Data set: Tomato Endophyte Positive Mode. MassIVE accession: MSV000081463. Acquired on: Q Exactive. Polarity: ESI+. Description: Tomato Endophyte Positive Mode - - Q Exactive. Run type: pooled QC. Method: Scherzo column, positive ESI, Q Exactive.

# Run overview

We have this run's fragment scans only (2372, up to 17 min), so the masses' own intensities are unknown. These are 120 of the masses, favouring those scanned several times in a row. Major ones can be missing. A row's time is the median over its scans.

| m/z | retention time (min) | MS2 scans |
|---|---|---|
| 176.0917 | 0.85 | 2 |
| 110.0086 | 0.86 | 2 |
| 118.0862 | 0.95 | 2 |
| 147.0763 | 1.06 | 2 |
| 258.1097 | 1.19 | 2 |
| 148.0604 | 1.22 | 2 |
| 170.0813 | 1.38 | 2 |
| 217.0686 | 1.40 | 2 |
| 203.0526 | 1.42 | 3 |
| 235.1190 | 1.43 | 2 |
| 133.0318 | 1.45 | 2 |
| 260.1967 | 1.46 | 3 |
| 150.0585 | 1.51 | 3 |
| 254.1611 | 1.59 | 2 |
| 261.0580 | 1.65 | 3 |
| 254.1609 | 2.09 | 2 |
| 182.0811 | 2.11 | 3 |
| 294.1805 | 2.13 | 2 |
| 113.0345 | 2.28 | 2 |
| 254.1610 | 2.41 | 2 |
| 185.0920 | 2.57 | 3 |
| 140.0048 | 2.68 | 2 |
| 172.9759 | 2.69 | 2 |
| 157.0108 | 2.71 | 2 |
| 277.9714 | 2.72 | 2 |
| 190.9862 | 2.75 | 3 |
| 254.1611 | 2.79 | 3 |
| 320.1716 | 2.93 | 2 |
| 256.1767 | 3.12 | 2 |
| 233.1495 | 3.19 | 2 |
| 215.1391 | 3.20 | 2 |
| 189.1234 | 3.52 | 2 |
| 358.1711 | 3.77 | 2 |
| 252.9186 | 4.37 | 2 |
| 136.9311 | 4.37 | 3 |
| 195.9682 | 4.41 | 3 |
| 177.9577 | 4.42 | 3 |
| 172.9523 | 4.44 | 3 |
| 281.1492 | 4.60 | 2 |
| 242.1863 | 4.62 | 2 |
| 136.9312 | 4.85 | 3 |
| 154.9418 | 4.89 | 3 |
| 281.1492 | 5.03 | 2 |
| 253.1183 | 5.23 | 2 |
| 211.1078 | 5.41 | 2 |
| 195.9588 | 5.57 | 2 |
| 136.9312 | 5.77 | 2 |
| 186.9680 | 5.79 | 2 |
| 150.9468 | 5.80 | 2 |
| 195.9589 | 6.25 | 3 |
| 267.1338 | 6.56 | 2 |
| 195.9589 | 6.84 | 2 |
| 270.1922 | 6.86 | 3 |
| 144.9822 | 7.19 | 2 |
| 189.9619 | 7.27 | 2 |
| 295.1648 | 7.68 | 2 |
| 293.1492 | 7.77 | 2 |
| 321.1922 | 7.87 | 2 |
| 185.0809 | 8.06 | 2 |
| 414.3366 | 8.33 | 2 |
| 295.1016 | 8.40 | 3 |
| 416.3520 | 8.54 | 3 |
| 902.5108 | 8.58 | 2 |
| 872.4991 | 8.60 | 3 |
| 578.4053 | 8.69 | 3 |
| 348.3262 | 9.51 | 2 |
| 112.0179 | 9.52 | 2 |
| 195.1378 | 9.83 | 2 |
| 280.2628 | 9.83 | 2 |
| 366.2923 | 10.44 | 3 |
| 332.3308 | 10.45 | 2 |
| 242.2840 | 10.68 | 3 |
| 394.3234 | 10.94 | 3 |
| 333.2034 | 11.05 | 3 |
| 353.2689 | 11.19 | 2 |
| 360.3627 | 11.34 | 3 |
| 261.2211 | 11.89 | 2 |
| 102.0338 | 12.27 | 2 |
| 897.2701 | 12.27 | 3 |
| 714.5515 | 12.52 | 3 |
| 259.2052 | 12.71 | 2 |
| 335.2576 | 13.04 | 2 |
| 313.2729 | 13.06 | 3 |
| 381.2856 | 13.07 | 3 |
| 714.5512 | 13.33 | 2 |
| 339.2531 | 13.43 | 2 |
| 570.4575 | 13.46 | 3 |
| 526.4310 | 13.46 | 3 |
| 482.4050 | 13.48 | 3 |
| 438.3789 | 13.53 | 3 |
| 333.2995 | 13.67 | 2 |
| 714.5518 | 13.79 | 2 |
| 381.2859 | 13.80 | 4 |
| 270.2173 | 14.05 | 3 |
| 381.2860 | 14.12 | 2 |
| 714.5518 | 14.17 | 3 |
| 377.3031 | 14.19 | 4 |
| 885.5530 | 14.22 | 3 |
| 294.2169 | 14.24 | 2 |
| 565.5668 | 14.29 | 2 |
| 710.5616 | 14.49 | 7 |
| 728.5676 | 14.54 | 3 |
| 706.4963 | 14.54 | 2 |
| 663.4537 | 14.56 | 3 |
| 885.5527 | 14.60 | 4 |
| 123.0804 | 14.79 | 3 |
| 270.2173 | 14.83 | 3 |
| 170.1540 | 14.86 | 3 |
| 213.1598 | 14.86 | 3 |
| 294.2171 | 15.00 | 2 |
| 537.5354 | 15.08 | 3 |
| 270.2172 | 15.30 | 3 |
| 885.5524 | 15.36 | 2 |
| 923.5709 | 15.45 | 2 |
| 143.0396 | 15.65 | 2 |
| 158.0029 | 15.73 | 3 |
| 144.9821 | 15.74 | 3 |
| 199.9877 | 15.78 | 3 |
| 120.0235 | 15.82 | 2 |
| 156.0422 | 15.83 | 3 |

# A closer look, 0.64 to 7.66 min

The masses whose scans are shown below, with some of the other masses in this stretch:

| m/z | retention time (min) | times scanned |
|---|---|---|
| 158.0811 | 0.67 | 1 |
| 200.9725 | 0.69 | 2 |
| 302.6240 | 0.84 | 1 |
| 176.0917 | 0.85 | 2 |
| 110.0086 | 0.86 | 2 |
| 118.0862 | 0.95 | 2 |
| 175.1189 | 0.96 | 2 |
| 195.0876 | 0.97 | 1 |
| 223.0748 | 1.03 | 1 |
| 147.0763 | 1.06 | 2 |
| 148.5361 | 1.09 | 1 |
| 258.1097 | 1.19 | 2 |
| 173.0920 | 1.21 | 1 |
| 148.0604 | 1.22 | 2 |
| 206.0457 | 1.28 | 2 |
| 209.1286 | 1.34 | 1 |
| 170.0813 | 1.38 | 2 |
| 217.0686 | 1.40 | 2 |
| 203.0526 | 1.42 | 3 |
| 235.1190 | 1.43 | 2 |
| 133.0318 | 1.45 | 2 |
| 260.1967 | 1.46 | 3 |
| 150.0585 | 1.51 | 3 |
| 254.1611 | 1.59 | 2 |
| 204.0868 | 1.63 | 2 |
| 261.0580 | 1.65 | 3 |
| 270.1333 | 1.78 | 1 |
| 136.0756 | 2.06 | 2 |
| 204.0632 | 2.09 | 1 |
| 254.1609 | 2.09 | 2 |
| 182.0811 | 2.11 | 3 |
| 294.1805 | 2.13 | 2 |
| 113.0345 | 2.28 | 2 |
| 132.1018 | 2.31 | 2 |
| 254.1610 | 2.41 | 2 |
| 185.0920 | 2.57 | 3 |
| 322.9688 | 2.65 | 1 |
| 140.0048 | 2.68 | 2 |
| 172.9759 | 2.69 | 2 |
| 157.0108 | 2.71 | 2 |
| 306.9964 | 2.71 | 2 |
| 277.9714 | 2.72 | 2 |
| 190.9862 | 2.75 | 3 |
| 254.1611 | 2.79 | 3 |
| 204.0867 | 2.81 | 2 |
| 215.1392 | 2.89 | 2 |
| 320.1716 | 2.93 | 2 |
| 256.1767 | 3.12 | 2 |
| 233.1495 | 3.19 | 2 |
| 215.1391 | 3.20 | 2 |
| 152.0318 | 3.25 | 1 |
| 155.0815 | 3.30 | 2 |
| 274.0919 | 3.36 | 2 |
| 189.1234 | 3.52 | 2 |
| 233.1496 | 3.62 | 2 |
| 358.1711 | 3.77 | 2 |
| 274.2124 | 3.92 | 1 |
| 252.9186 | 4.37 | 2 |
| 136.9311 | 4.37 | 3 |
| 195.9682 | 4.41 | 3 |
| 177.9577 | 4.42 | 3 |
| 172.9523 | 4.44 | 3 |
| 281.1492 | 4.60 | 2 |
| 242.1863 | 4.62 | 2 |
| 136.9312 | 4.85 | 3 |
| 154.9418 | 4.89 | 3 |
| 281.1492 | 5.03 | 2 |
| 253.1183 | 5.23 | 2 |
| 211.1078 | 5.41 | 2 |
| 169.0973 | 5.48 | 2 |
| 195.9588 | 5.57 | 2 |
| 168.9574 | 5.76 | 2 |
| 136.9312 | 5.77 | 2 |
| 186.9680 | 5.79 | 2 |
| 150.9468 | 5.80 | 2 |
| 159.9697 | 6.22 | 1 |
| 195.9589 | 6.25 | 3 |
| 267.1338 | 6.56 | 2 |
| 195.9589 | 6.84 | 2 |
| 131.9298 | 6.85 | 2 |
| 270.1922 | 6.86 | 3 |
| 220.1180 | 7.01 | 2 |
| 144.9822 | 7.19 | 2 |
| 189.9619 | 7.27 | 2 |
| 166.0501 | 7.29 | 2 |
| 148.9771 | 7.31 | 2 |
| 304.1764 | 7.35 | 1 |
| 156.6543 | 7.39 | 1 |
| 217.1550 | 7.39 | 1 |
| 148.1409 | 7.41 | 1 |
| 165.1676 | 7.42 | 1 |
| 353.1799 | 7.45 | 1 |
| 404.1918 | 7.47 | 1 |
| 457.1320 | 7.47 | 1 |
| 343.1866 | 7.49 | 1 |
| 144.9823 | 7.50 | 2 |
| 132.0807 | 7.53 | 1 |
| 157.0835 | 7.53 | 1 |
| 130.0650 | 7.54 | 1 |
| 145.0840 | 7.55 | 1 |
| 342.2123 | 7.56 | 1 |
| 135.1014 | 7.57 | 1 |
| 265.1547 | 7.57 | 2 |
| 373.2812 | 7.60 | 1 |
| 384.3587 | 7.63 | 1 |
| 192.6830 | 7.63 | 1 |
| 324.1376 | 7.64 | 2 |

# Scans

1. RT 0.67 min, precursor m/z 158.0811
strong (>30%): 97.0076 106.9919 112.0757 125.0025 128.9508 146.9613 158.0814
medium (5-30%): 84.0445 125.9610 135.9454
The ion is C7H12NO3+. This scan alone may not settle the call. Much of the strong signal is not assigned to this ion.

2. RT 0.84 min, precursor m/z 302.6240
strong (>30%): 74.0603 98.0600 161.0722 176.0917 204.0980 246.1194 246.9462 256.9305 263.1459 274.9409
Small ions: 74.0603 C3H8NO+. No confident formula. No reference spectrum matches.

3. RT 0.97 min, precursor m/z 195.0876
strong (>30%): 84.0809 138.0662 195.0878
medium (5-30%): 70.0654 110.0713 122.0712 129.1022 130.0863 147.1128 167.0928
[M+H]+ of C8H10N4O2; a weak lead is Cyclo(-Gly-His), O=C1CNC(=O)C(Cc2cnc[nH]2)N1 or something close to it.
Peaks:
- 195.0878: precursor
- 167.0928: C7H11N4O+ (loss of CO)
- 138.0662: C6H8N3O+ (loss of C2H3NO)
- 122.0712: C6H8N3+ (loss of C2H3NO2)
- 110.0713: C5H8N3+ (loss of C3H3NO2)
- 84.0809: C5H10N+ (loss of C3HN3O2)
- 70.0654: C4H8N+ (loss of C4H3N3O2)

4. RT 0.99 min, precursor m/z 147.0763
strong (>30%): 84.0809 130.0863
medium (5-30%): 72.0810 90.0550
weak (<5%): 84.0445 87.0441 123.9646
Likely formula C5H10N2O3 ([M+H]+, ion C5H11N2O3+).

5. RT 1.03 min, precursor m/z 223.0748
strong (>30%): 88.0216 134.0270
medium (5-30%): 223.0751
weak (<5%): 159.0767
Tentatively Cystathionine, NC(CCSCC(N)C(=O)O)C(=O)O (C7H14N2O4S, [M+H]+). Class: Carboxylic acids and derivatives.
Peaks:
- 223.0751: precursor
- 134.0270: C4H8NO2S+ (loss of C3H7NO2)
- 88.0216: C3H6NS+ (loss of C4H9NO4)
Chance of each structure for C7H14N2O4S [M+H]+:
- 0.60 Cystathionine, NC(CCSCC(N)C(=O)O)C(=O)O
- 0.40 something else

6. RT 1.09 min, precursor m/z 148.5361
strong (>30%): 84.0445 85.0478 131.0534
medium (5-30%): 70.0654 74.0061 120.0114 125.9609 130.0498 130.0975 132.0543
No confident formula. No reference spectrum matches.

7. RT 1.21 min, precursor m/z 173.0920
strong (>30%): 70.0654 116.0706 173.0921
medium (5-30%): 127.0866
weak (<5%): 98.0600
[M+H]+ of C7H12N2O3; a weak lead is Glycyl-L-proline, NCC(=O)N1CCCC1C(=O)O or something close to it. Class: Carboxylic acids and derivatives.
Peaks:
- 173.0921: precursor
- 127.0866: C6H11N2O+ (loss of CH2O2)
- 116.0706: C5H10NO2+ (loss of C2H3NO)
- 98.0600: C5H8NO+ (loss of C2H5NO2)
- 70.0654: C4H8N+ (loss of C3H5NO3)

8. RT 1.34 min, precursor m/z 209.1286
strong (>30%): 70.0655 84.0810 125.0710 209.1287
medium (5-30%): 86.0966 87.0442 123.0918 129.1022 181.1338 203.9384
Tentative composition C11H17N2O2+.
Peaks:
- 209.1287: precursor
- 181.1338: C10H17N2O+ (loss of CO)
- 129.1022: C6H13N2O+ (loss of C5H4O)
- 125.0710: C6H9N2O+ (loss of C5H8O)
- 123.0918: C7H11N2+ (loss of C4H6O2)
- 87.0442: C4H7O2+ (loss of C7H10N2)
- 86.0966: C5H12N+ (loss of C6H5NO2)
- 84.0810: C5H10N+ (loss of C6H7NO2)
- 70.0655: C4H8N+ (loss of C7H9NO2)

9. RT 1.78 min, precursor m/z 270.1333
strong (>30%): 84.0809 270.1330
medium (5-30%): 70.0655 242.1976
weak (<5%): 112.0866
Likely formula C13H19NO5 ([M+H]+, ion C13H20NO5+). This scan alone may not settle the call.
Peaks:
- 270.1330: precursor
- 84.0809: C5H10N+ (loss of C8H10O5)
- 70.0655: C4H8N+

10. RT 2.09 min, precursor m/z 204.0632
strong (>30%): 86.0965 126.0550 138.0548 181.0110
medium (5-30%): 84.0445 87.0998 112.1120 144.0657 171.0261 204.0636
The ion is C9H11NNaO3+. This ion alone may not settle the call. Much of the strong signal is not assigned to this ion.

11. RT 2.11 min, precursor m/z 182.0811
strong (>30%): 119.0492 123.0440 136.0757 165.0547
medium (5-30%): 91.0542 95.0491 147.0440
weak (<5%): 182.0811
Tyrosine, C9H11NO3, [M+H]+, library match (level 2). SMILES NC(Cc1ccc(O)cc1)C(=O)O.
Peaks:
- 182.0811: precursor
- 165.0547: C9H9O3+ (loss of NH3)
- 147.0440: C9H7O2+ (loss of H2O + NH3)
- 136.0757: C8H10NO+ (loss of CH2O2)
- 123.0440: C7H7O2+ (loss of C2H5NO)
- 119.0492: C8H7O+ (loss of CH5NO2)
- 95.0491: C6H7O+ (loss of C3H5NO2)
- 91.0542: C7H7+ (loss of C2H5NO3)

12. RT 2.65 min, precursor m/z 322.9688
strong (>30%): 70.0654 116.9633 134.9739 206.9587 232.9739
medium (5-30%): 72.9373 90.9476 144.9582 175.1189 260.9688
Reads as inorganic or metal-containing ion.

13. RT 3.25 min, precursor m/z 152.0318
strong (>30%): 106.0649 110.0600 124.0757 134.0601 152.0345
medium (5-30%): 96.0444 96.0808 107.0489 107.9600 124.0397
The ion is C7H6NO3+.

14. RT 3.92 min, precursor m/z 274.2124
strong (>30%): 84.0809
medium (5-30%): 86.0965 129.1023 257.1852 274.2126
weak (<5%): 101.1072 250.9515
[M+H]+ of C13H27N3O3; a weak lead is 6-amino-2-[[(2S)-2-aminoheptanoyl]amino]hexanoic acid, CCCCCC(N)C(=O)NC(CCCCN)C(=O)O or something close to it. Class: Carboxylic acids and derivatives.
Peaks:
- 274.2126: precursor
- 257.1852: C13H25N2O3+ (loss of NH3)
- 129.1023: C6H13N2O+ (loss of C7H15NO2)
- 86.0965: C5H12N+ (loss of C8H16N2O3)
- 84.0809: C5H10N+ (loss of C8H18N2O3)

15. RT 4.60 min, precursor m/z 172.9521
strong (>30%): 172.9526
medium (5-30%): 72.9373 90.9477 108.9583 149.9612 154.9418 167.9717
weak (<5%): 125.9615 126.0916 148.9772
Likely iron adduct ion: FeC2H3N3O3+.

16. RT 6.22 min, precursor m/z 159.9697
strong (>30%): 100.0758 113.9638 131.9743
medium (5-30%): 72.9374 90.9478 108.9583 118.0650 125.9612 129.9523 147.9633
Losses from the precursor: CO to 131.9743, CH2O2 to 113.9638. No confident formula. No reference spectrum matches.

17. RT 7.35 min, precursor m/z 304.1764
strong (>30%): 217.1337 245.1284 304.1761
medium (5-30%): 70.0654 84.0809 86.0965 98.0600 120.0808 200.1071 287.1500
[M+H]+ of C15H21N5O2; a weak lead is N=C(N)NCCCC1NC(=O)C(Cc2ccccc2)NC1=O or something close to it. Class: Carboxylic acids and derivatives.
Peaks:
- 304.1761: precursor
- 287.1500: C15H19N4O2+ (loss of NH3)
- 245.1284: C14H17N2O2+ (loss of CH5N3)
- 217.1337: C13H17N2O+ (loss of C2H5N3O)
- 200.1071: C13H14NO+ (loss of C2H8N4O)
- 120.0808: C8H10N+ (loss of C7H12N4O2)
- 98.0600: C5H8NO+
- 86.0965: C5H12N+
- 84.0809: C5H10N+
- 70.0654: C4H8N+

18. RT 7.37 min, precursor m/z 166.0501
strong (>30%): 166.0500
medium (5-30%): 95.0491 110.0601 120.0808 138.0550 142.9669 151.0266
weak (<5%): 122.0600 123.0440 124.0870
Likely formula C8H7NO3 ([M+H]+, ion C8H8NO3+).
Peaks:
- 166.0500: precursor
- 151.0266: C7H5NO3+•
- 138.0550: C7H8NO2+ (loss of CO)
- 123.0440: C7H7O2+ (loss of HNCO)
- 122.0600: C7H8NO+ (loss of CO2)
- 110.0601: C6H8NO+ (loss of C2O2)
- 95.0491: C6H7O+ (loss of C2HNO2)
Chance of each structure for C8H7NO3 [M+H]+:
- 0.44 Coixol, COc1ccc2nc(O)oc2c1
- 0.11 5-methoxy-3H-1,3-benzoxazol-2-one, COc1ccc2oc(=O)[nH]c2c1
- 0.45 something else

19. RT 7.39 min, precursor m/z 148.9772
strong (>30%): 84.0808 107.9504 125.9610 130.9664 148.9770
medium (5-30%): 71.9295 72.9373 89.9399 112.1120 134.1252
Likely iron adduct ion: FeC2H7NO3+.

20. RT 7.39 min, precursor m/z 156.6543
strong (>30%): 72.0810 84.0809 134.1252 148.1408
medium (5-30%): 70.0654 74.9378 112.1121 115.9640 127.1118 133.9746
No confident formula. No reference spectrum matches.

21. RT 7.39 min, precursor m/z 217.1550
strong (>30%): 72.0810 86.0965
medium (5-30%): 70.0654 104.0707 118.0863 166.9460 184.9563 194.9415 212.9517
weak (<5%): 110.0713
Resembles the [M+H]+ spectrum of H-Leu-Ile-OH (CCC(C)C(NC(=O)C(N)CC(C)C)C(=O)O, m/z 245.1860); the precursor differs by -C2H4. Ion C10H21N2O3+, neutral C10H20N2O3. The link is tentative.
Peaks:
- 118.0863: C5H12NO2+ (loss of C5H9NO)
- 104.0707: C4H10NO2+ (loss of C6H11NO)
- 86.0965: C5H12N+ (loss of C5H9NO3)
- 72.0810: C4H10N+ (loss of C6H11NO3)
- 70.0654: C4H8N+ (loss of C6H13NO3)

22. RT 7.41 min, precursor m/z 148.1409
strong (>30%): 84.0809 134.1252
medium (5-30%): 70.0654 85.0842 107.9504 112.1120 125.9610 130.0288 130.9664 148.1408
No confident formula. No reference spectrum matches.

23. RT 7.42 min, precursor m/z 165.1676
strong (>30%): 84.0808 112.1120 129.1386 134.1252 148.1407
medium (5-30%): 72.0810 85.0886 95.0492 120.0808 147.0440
Losses from the precursor: NH3 to 148.1407, CH5N to 134.1252. No confident formula. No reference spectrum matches.

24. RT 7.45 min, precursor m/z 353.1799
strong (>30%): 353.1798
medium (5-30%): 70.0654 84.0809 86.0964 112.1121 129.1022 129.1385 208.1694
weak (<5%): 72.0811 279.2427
Small ions: 129.1385 C7H17N2+, 112.1121 C7H14N+, 86.0964 C5H12N+, 84.0809 C5H10N+, 72.0811 C4H10N+, 70.0654 C4H8N+. Possible markers: 86.0964 (leucine or isoleucine immonium), 84.0809 (lysine or pipecolate immonium), 70.0654 (proline immonium). Formula candidates: C14H26N4NaO5+ 0.36. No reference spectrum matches.

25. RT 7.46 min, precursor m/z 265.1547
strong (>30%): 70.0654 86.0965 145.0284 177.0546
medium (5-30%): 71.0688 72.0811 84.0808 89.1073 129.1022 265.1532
[M+H]+ of C14H20N2O3, probably Feruloylputrescine, COc1cc(C=CC(=O)NCCCCN)ccc1O.
Peaks:
- 265.1532: precursor
- 177.0546: C10H9O3+ feruloyl acylium
- 145.0284: C9H5O2+
- 129.1022: C6H13N2O+ (loss of C8H8O2)
- 89.1073: C4H13N2+ (loss of C10H8O3)
- 86.0965: C5H12N+ (loss of C9H9NO3)
- 84.0808: C5H10N+ (loss of C9H11NO3)
- 72.0811: C4H10N+ (loss of C10H11NO3)
- 70.0654: C4H8N+ (loss of C10H13NO3)
Chance of each structure for C14H20N2O3 [M+H]+:
- 0.82 Feruloylputrescine, COc1cc(C=CC(=O)NCCCCN)ccc1O
- 0.06 COc1ccc(C=CC(=O)NCCCCN)cc1O
- 0.12 something else

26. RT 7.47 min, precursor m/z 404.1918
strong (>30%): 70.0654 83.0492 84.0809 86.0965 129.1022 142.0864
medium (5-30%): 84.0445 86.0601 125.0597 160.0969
Tentative composition C19H26N5O5+. This ion alone may not settle the call.
Peaks:
- 160.0969: C7H14NO3+
- 142.0864: C7H12NO2+
- 129.1022: C6H13N2O+
- 125.0597: C7H9O2+
- 86.0965: C5H12N+
- 86.0601: C4H8NO+
- 84.0809: C5H10N+
- 84.0445: C4H6NO+
- 83.0492: C5H7O+
- 70.0654: C4H8N+

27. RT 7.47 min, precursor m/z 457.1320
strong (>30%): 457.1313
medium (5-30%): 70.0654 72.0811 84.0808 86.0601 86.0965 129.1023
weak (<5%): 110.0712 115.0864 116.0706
Small ions: 116.0706 C5H10NO2+, 115.0864 C5H11N2O+, 110.0712 C5H8N3+, 86.0965 C5H12N+, 86.0601 C4H8NO+, 84.0808 C5H10N+, 72.0811 C4H10N+, 70.0654 C4H8N+. Possible markers: 86.0965 (leucine or isoleucine immonium), 84.0808 (lysine or pipecolate immonium), 70.0654 (proline immonium). Formula candidates: C16H21N6O10+ 0.36. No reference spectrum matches.

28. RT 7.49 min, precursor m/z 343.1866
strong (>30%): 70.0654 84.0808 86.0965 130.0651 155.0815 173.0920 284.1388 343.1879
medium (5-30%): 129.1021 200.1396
[M+H]+ of C17H22N6O2; a weak lead is NC(N)=NCCCC1NC(=O)C(Cc2c[nH]c3ccccc23)NC1=O or something close to it. This scan alone may not settle the call.
Peaks:
- 343.1879: precursor
- 284.1388: C16H18N3O2+ (loss of CH5N3)
- 200.1396: C9H18N3O2+ (loss of C8H5N3)
- 155.0815: C7H11N2O2+ (loss of C10H12N4)
- 130.0651: C9H8N+
- 129.1021: C6H13N2O+
- 86.0965: C5H12N+
- 84.0808: C5H10N+
- 70.0654: C4H8N+

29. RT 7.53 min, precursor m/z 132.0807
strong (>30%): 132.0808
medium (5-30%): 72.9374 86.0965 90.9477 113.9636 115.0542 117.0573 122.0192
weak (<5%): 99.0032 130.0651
The ion is C9H10N+.

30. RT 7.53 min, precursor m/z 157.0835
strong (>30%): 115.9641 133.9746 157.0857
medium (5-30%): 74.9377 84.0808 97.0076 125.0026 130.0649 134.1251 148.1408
Small ions: 84.0808 C5H10N+. Possible markers: 84.0808 (lysine or pipecolate immonium). No confident formula. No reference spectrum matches.

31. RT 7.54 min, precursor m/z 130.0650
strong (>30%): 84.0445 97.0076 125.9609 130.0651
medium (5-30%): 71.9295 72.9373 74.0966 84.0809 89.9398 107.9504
The ion is C9H8N+. This scan alone may not settle the call. Much of the strong signal is not assigned to this ion.

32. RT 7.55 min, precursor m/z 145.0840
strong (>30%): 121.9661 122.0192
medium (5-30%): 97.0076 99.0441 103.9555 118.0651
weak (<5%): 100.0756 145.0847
Tentative composition C10H10N+. The selected precursor is its M+1 isotope peak.

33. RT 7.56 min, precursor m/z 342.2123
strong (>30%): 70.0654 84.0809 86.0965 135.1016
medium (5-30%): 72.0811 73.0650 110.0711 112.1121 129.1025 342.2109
Small ions: 135.1016 C6H15O3+, 129.1025 C6H13N2O+, 112.1121 C7H14N+, 110.0711 C5H8N3+, 86.0965 C5H12N+, 84.0809 C5H10N+, 73.0650 C4H9O+, 72.0811 C4H10N+, 70.0654 C4H8N+. Possible markers: 86.0965 (leucine or isoleucine immonium), 84.0809 (lysine or pipecolate immonium), 70.0654 (proline immonium). Formula candidates: C14H32NO8+ 0.40. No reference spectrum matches.

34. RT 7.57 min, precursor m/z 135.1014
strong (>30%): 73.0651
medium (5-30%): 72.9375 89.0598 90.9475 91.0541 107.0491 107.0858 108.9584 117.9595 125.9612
Likely formula C6H14O3 ([M+H]+, ion C6H15O3+).

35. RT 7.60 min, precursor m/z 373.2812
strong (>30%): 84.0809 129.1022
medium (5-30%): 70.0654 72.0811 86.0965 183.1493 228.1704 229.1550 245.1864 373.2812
[M+H]+ of C18H36N4O4; a weak lead is Lys-Ile-Leu, CCC(C)C(NC(=O)C(N)CCCCN)C(=O)NC(CC(C)C)C(=O)O or something close to it.
Peaks:
- 373.2812: precursor
- 245.1864: C12H25N2O3+ (loss of C6H12N2O)
- 229.1550: C11H21N2O3+ (loss of C7H16N2O)
- 228.1704: C11H22N3O2+ (loss of C7H15NO2)
- 183.1493: C10H19N2O+ (loss of C8H18N2O3)
- 129.1022: C6H13N2O+
- 86.0965: C5H12N+
- 84.0809: C5H10N+
- 72.0811: C4H10N+
- 70.0654: C4H8N+

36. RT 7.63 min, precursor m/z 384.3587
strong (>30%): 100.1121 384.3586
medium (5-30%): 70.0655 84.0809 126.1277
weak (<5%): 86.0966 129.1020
Formula candidates: C22H46N3O2+ 0.84. The first would be C22H45N3O2 as [M+H]+. If C22H46N3O2+: fragments: 126.1277 C8H16N+, 100.1121 C6H14N+, 84.0809 C5H10N+, 70.0655 C4H8N+. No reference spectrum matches.

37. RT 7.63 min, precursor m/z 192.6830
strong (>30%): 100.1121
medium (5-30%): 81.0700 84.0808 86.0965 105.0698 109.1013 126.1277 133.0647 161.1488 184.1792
No confident formula. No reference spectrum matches.

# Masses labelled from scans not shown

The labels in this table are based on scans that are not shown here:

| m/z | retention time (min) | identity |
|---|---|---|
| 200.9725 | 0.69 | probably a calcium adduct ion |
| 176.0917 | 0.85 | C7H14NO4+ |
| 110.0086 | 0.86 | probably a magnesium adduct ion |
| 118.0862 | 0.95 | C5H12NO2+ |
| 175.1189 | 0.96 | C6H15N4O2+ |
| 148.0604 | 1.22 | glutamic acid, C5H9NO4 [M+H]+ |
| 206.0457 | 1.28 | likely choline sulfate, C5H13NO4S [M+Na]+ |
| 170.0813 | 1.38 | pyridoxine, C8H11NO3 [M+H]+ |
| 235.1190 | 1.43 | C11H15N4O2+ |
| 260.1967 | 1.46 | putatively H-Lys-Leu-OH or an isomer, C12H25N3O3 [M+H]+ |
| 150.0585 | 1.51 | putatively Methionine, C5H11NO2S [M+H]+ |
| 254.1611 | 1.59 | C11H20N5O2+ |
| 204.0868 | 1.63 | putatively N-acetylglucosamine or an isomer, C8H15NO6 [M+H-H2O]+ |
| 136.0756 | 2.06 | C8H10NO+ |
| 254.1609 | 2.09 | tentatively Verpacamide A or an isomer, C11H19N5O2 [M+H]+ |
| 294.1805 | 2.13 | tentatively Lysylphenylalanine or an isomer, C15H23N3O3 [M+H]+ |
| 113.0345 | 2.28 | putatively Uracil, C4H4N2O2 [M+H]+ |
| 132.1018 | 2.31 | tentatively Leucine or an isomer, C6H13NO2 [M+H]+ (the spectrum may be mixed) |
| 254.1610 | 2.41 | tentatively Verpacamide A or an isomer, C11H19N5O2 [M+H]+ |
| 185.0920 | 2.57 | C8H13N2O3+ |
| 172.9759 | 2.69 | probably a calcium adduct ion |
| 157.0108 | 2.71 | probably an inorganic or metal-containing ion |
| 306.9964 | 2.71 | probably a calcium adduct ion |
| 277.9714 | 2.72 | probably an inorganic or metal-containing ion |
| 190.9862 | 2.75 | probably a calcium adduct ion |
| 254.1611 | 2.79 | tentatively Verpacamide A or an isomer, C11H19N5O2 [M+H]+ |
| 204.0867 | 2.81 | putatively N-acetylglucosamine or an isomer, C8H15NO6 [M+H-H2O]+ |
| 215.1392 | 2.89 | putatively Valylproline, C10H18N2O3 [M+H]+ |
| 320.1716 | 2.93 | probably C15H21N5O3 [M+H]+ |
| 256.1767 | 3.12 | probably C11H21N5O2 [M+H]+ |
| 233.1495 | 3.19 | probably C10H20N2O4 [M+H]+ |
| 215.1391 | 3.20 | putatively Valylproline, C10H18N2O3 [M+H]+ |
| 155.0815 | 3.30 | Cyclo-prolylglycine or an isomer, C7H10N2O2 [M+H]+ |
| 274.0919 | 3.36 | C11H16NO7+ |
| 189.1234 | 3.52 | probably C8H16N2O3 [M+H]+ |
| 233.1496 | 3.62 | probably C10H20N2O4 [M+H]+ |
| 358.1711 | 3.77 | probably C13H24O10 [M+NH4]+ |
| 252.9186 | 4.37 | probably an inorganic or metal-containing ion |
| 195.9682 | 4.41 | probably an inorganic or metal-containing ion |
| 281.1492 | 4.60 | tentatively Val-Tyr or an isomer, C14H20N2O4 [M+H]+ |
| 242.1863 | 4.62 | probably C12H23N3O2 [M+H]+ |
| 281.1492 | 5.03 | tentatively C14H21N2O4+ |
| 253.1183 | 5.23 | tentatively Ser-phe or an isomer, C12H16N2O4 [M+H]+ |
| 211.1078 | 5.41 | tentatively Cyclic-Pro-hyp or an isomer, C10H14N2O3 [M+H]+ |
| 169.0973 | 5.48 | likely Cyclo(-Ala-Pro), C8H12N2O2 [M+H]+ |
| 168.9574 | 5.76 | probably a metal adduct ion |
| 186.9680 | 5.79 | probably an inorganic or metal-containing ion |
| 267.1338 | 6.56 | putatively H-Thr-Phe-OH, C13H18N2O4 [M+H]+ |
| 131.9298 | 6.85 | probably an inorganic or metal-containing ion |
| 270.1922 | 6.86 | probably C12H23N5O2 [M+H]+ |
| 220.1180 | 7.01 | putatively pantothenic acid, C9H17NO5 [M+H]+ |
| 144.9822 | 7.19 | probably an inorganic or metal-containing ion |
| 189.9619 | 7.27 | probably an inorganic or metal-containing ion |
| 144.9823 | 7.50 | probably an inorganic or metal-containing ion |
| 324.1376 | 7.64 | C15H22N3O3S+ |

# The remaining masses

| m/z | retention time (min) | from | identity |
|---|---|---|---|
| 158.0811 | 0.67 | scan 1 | probably C7H12NO3+ (the spectrum may be mixed) |
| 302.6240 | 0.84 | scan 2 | unlabelled |
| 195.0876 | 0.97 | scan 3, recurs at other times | tentatively Cyclo(-Gly-His) or an isomer, C8H10N4O2 [M+H]+ (perhaps background, or a peak's tail) |
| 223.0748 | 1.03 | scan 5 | tentatively Cystathionine, C7H14N2O4S [M+H]+ |
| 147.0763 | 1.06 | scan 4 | probably C5H10N2O3 [M+H]+ |
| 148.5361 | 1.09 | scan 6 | unlabelled |
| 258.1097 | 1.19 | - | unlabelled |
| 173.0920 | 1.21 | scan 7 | tentatively Glycyl-L-proline or an isomer, C7H12N2O3 [M+H]+ |
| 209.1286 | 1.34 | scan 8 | tentatively C11H17N2O2+ |
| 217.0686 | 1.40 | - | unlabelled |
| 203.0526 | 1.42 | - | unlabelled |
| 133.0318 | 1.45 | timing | probably [M+H-NH3]+ of the molecule that gives 150.0585 (putatively Methionine) |
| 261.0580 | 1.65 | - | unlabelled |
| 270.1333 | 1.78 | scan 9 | probably C13H19NO5 [M+H]+ |
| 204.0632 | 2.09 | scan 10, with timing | probably [M+Na]+ of the molecule that gives 182.0811 (putatively Tyrosine) |
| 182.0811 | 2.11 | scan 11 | putatively Tyrosine, C9H11NO3 [M+H]+ |
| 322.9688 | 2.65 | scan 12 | probably an inorganic or metal-containing ion |
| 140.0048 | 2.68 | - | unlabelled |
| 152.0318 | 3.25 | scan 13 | probably C7H6NO3+ |
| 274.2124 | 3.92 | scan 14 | tentatively 6-amino-2-[[(2S)-2-aminoheptanoyl]amino]hexanoic acid or an isomer, C13H27N3O3 [M+H]+ |
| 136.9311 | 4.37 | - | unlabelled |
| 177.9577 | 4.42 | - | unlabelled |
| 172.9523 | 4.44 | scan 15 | probably an iron adduct ion |
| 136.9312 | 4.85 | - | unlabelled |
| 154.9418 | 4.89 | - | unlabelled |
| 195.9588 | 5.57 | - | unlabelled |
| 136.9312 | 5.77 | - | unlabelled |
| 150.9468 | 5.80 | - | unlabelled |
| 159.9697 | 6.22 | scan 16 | unlabelled |
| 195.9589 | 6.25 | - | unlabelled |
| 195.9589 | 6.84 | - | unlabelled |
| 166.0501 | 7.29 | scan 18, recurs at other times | probably C8H7NO3 [M+H]+ (perhaps background, or a peak's tail) |
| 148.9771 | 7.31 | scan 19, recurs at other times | probably an iron adduct ion (perhaps background, or a peak's tail) |
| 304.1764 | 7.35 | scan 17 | tentatively N=C(N)NCCCC1NC(=O)C(Cc2ccccc2)NC1=O or an isomer, C15H21N5O2 [M+H]+ |
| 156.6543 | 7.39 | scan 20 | unlabelled |
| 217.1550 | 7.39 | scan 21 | probably C10H20N2O3 [M+H]+ |
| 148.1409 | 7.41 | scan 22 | unlabelled |
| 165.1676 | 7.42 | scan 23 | unlabelled |
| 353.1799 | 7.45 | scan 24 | unlabelled |
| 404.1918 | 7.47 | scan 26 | tentatively C19H26N5O5+ |
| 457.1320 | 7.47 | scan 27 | unlabelled |
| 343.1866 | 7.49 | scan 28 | tentatively NC(N)=NCCCC1NC(=O)C(Cc2c[nH]c3ccccc23)NC1=O or an isomer, C17H22N6O2 [M+H]+ |
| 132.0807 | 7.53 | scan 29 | probably C9H10N+ |
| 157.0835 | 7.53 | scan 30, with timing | probably [M+Na]+ of the molecule that gives 135.1014 (C6H14O3) |
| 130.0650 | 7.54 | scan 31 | probably C9H8N+ (the spectrum may be mixed) |
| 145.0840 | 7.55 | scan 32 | perhaps an isotope peak of C10H10N+ |
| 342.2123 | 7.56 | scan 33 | unlabelled |
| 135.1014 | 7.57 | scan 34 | probably C6H14O3 [M+H]+ |
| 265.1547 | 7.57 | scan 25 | likely Feruloylputrescine, C14H20N2O3 [M+H]+ |
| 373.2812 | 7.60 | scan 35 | tentatively Lys-Ile-Leu or an isomer, C18H36N4O4 [M+H]+ |
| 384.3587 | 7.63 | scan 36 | unlabelled |
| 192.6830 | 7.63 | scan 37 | unlabelled |

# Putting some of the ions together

- At 1.51 min, 2 masses probably come from one molecule, putatively Methionine (C5H11NO2S): 150.0585 [M+H]+ and 133.0318 [M+H-NH3]+.
- At 2.11 min, 2 masses probably come from one molecule, putatively Tyrosine (C9H11NO3): 182.0811 [M+H]+ and 204.0632 [M+Na]+.
- At 7.57 min, 2 masses probably come from one molecule, C6H14O3: 135.1014 [M+H]+ and 157.0835 [M+Na]+.